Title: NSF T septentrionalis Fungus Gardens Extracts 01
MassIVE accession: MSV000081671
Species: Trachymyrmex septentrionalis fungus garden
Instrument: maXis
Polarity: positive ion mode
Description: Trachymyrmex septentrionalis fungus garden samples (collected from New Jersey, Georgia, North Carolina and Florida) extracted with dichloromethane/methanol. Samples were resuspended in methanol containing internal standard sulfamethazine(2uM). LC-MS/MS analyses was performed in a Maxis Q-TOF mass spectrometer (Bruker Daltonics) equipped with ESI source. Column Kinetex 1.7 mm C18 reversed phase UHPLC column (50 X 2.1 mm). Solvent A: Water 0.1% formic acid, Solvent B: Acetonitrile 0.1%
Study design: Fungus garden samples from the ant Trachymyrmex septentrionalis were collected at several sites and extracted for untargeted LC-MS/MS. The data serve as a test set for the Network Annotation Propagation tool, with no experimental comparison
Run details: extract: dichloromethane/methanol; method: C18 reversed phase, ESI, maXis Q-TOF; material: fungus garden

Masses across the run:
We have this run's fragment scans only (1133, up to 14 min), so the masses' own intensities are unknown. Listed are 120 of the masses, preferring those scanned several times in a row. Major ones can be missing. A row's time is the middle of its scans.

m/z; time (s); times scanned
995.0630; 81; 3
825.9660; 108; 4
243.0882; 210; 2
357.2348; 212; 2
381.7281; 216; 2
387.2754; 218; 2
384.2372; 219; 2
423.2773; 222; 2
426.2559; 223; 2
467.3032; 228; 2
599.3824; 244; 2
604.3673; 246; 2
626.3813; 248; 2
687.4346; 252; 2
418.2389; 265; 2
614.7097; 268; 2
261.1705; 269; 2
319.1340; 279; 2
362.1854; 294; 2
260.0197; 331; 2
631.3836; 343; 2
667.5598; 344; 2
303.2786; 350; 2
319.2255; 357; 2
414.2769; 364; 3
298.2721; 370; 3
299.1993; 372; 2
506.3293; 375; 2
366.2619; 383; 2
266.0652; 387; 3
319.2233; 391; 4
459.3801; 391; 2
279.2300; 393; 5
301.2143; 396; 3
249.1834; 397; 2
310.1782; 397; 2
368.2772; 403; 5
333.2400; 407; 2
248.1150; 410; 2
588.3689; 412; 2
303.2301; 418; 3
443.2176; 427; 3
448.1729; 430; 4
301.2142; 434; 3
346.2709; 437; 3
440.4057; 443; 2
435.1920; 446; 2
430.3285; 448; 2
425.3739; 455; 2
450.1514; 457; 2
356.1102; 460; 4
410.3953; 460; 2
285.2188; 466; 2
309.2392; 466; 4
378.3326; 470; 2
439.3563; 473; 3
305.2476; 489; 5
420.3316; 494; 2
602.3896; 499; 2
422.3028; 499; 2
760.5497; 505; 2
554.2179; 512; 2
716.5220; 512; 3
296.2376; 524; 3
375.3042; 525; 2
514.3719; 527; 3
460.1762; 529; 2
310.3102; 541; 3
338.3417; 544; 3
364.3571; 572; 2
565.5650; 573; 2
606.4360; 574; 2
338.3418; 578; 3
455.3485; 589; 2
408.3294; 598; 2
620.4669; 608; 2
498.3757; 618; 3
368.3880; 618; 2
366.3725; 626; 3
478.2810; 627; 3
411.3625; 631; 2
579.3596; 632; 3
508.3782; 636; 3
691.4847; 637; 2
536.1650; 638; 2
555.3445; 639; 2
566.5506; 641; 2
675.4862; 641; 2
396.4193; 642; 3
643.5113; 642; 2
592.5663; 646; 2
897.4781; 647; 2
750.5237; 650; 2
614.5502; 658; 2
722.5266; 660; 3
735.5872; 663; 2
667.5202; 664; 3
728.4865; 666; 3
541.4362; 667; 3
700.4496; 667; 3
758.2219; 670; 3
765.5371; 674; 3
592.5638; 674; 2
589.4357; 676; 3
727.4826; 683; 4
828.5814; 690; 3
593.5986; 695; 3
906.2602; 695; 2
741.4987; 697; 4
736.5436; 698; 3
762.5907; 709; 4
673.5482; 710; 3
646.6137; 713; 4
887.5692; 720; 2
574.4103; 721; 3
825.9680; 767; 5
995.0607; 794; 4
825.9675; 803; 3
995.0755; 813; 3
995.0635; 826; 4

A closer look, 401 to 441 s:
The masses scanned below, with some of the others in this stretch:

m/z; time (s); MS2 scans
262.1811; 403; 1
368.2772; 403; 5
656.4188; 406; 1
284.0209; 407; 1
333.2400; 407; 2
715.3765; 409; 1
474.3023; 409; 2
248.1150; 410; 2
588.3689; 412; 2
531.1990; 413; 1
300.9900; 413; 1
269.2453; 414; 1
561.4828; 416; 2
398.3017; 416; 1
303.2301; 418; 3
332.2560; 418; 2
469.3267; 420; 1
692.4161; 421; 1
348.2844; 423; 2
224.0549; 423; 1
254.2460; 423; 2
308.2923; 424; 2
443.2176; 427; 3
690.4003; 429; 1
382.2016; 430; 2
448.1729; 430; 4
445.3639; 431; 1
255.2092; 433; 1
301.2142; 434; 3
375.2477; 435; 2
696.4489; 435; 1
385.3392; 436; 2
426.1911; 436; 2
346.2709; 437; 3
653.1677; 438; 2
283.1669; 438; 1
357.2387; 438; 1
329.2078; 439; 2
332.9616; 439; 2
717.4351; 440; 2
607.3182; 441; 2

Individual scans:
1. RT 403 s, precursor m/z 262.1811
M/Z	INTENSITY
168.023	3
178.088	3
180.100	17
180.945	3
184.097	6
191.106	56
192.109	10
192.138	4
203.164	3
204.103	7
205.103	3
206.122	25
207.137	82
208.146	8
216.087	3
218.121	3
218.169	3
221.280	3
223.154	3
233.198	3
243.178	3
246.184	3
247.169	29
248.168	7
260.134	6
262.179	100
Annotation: Best ion formula, uncertain: C16H24NO2+. This scan alone may not settle the call. (p = 0.66).
Peak formulas, by exact mass:
  191.106 C12H15O2+ loss of C4H9N
  192.138 C12H18NO+ loss of C4H6O
  204.103 C12H14NO2+ loss of C4H10
  207.137 C13H19O2+ loss of C3H5N
  208.146 C13H20O2+•
  262.179 C16H24NO2+ (precursor)

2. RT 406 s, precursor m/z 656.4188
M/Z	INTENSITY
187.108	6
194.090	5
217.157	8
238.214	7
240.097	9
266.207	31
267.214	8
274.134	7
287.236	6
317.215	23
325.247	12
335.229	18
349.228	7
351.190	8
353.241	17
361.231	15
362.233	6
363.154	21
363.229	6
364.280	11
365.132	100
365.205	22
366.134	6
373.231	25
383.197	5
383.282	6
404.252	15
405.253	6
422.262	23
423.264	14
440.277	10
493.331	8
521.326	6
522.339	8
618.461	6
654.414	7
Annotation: Best ion formula, uncertain: C32H58N5O9+. This scan alone may not settle the call. (p = 0.72).
Chance of each structure for C32H57N5O9 [M+H]+:
  Stephensiolide G, CCCCCCCCCCCC(=O)NC1C(=O)NC(CO)C(=O)NC(CO)C(=O)NC(C(C)C)C(=O)NC(C(C)C)C(=O)OC1C, p=0.24
  none of these, p=0.76
Peak formulas, by exact mass:
  187.108 C8H15N2O3+
  240.097 C10H14N3O4+
  266.207 C11H28N3O4+
  274.134 C18H16N3+
  287.236 C20H31O+
  317.215 C23H27N+•
  335.229 C14H31N4O5+
  349.228 C23H29N2O+
  363.229 C20H31N2O4+
  364.280 C17H38N3O5+
  365.132 C12H21N4O9+
  373.231 C16H31N5O5+•
  440.277 C24H40O7+•
  522.339 C24H48N3O9+

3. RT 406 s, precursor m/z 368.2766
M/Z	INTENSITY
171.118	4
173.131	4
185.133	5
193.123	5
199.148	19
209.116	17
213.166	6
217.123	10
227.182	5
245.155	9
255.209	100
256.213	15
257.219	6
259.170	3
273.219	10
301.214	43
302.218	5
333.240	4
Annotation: Likely formula C21H34O4 ([M+NH4]+, ion C21H38NO4+). (p = 0.98).
Peak formulas, by exact mass:
  173.131 C13H17+
  185.133 C14H17+
  193.123 C12H17O2+
  199.148 C15H19+
  209.116 C12H17O3+
  255.209 C19H27+

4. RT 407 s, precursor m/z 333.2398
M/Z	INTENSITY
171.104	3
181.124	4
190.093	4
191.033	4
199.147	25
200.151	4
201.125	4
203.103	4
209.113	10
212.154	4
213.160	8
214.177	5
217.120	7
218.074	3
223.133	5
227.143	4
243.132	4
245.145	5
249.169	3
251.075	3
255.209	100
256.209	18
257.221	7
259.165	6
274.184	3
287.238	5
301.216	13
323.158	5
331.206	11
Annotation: Appears at about the same time as scan 3, and together they fit one molecule, C21H34O4, as [M+NH4]+ there and [M+H-H2O]+ here. From this scan alone: Best ion formula, uncertain: C19H34NaO3+. (p = 0.54).
Peak formulas, by exact mass:
  217.120 C12H18NaO2+

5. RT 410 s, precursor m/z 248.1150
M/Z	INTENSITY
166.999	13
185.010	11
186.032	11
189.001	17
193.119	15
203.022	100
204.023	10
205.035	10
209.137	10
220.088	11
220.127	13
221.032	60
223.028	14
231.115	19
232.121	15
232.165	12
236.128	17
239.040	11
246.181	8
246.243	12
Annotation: Best ion formula, uncertain: C10H19ClN3O2+. This scan alone may not settle the call. Some main peaks are unassigned, so the spectrum may be mixed.

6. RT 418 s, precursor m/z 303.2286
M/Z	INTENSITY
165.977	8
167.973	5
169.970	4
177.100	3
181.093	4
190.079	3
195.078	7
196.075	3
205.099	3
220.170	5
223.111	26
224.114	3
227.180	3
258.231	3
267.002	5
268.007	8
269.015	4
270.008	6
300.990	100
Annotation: Best ion formula, uncertain: C18H32NaO2+. This ion alone may not settle the call. Some main peaks are unassigned, so the spectrum may be mixed.

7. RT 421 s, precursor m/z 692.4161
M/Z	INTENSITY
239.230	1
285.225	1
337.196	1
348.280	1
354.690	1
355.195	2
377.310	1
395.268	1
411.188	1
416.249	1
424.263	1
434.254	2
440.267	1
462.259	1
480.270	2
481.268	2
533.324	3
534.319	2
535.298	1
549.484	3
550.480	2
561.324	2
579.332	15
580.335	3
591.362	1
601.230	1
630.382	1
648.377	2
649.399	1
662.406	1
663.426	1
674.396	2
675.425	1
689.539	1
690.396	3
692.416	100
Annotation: Best ion formula, uncertain: C33H59N5NaO9+. This scan alone may not settle the call.

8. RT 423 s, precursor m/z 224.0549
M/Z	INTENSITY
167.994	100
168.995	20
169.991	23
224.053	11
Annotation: Likely formula C11H13NS2 ([M+H]+, ion C11H14NS2+). (p = 0.88). Likely class: Benzothiazoles. This scan alone may not settle the call.
Chance of each structure for C11H13NS2 [M+H]+:
  2-tert-butylsulfanyl-1,3-benzothiazole, CC(C)(C)Sc1nc2ccccc2s1, p=0.17
  Butylcaptax, CCCCSc1nc2ccccc2s1, p=0.05
  2-butan-2-ylsulfanyl-1,3-benzothiazole, CCC(C)Sc1nc2ccccc2s1, p=0.03
  none of these, p=0.75
Peak formulas, by exact mass:
  167.994 C7H6NS2+ loss of C4H8

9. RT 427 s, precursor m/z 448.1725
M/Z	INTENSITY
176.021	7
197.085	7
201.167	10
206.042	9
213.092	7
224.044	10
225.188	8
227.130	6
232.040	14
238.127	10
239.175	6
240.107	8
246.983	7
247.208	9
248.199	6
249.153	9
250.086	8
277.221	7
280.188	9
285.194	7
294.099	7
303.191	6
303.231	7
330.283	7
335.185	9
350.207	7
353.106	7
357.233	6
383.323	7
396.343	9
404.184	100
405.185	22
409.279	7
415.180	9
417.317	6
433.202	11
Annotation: Best ion formula, uncertain: C24H27NNaO6+. (p = 0.81).
Peak formulas, by exact mass:
  206.042 C8H9NNaO4+
  213.092 C14H13O2+
  250.086 C16H12NO2+
  404.184 C23H27NNaO4+ loss of CO2

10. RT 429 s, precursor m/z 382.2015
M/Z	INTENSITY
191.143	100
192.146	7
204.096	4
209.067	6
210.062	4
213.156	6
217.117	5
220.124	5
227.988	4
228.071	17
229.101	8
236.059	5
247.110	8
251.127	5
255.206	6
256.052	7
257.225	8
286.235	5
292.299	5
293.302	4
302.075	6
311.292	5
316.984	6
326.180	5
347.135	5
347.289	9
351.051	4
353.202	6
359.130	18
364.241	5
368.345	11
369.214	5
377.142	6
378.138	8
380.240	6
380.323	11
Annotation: Best ion formula, uncertain: C23H28NO4+. (p = 0.57).
Peak formulas, by exact mass:
  191.143 C13H19O+
  251.127 C14H19O4+

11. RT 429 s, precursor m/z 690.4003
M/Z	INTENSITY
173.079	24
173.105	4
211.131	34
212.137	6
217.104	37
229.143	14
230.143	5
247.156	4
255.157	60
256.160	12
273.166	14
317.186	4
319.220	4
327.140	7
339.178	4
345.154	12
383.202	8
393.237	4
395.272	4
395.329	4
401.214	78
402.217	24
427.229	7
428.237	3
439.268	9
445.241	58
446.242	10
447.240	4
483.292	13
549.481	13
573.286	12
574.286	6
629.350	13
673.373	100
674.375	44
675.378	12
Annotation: Precursor loses NH3 to 673.373.

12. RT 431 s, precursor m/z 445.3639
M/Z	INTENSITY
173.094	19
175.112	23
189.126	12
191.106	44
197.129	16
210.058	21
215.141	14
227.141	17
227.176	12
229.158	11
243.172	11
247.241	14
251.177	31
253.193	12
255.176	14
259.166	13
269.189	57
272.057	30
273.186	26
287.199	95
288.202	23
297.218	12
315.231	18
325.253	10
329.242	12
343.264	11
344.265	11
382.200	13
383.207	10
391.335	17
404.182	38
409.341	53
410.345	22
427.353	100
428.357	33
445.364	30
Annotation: Precursor loses H2O to 427.353. Tentative formulas, best first: C24H49N2O5+, score 0.54. If right, neutral C24H48N2O5, [M+H]+. Assuming C24H49N2O5+: peaks explained: 427.353 C24H47N2O4+, 409.341 C24H45N2O3+, 329.242 C17H33N2O4+, 259.166 C12H23N2O4+, 229.158 C16H21O+, 197.129 C10H17N2O2+, 191.106 C12H15O2+, 175.112 C12H15O+.

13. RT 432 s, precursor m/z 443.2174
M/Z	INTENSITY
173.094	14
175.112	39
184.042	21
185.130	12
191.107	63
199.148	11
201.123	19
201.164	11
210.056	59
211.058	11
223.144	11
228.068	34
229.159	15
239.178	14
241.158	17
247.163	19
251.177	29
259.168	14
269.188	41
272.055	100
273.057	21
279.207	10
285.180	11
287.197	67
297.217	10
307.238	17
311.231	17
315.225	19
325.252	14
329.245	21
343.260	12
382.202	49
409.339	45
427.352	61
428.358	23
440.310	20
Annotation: Best ion formula, uncertain: C24H31N2O6+. This ion alone may not settle the call.

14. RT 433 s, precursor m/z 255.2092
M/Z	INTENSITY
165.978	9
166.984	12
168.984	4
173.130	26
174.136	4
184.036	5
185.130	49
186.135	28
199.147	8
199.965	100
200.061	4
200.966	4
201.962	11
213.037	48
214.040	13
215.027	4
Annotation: Best ion formula, uncertain: C19H27+. Possibly formed in the source. Some main peaks are unassigned, so the spectrum may be mixed.

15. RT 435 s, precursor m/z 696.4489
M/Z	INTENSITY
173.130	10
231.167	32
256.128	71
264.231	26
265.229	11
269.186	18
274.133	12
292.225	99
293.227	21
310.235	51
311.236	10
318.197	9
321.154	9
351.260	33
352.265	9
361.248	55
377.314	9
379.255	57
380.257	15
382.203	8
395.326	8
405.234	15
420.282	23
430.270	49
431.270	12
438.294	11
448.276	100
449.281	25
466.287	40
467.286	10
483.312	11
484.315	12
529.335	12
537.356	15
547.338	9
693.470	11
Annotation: Likely formula C35H61N5O9 ([M+H]+, ion C35H62N5O9+). (p = 0.98). Likely class: Peptidomimetics.
Chance of each structure for C35H61N5O9 [M+H]+:
  Stephensiolide J, CCCCCCCCC=CCCCC(=O)NC1C(=O)NC(CO)C(=O)NC(CO)C(=O)NC(C(C)C)C(=O)NC(C(C)CC)C(=O)OC1C, p=0.16
  none of these, p=0.84
Peak formulas, by exact mass:
  256.128 C11H18N3O4+
  264.231 C17H30NO+
  269.186 C14H25N2O3+
  274.133 C18H16N3+
  310.235 C16H30N4O2+•
  318.197 C21H24N3+
  351.260 C15H35N4O5+
  361.248 C21H33N2O3+
  379.255 C16H35N4O6+
  395.326 C23H43N2O3+
  405.234 C17H33N4O7+
  420.282 C18H38N5O6+
  430.270 C24H36N3O4+
  438.294 C23H40N3O5+
  448.276 C19H38N5O7+
  466.287 C19H40N5O8+
  467.286 C23H39N4O6+
  484.315 C25H44N2O7+•
  529.335 C28H49O9+
  547.338 C30H47N2O7+

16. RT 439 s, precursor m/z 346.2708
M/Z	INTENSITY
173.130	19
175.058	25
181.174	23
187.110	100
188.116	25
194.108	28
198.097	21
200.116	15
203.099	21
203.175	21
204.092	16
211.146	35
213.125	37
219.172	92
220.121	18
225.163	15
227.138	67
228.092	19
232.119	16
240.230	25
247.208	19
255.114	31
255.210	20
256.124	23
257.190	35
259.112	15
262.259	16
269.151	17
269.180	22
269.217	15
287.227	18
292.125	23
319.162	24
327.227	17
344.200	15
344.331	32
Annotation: Best ion formula, uncertain: C20H37NNaO2+. This ion alone may not settle the call. Some main peaks are unassigned, so the spectrum may be mixed.

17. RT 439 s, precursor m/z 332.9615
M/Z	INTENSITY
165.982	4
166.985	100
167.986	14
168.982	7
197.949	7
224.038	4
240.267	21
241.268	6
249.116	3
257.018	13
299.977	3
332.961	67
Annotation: Reads as inorganic or metal-containing ion. (p = 0.80)

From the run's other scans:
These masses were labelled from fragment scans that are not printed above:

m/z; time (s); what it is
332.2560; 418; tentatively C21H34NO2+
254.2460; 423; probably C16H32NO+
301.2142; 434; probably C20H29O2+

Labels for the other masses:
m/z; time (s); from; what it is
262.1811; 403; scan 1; tentatively C16H24NO2+
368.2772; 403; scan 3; probably C21H34O4 [M+NH4]+
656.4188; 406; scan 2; tentatively C32H58N5O9+
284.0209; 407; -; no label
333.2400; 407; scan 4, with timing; tentatively C19H34NaO3+, though it may just be [M+H-H2O]+ of the molecule that gives 368.2772 (C21H34O4)
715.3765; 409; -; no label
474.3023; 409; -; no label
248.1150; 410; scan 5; tentatively C10H19ClN3O2+ (the spectrum may be mixed)
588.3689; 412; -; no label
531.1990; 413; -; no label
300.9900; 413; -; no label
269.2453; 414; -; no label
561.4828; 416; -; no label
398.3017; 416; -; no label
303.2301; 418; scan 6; tentatively C18H32NaO2+ (the spectrum may be mixed)
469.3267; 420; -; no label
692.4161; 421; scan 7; tentatively C33H59N5NaO9+
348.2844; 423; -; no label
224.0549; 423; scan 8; probably C11H13NS2 [M+H]+
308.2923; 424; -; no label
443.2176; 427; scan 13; tentatively C24H31N2O6+
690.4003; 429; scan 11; no label
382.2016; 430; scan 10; tentatively C23H28NO4+
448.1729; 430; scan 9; tentatively C24H27NNaO6+
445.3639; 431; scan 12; no label
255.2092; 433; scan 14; tentatively C19H27+ (the spectrum may be mixed)
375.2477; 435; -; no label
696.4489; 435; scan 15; probably C35H61N5O9 [M+H]+
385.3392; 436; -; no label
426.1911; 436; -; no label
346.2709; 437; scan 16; tentatively C20H37NNaO2+ (the spectrum may be mixed)
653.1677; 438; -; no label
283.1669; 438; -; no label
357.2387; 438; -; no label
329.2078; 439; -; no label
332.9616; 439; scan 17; probably an inorganic or metal-containing ion
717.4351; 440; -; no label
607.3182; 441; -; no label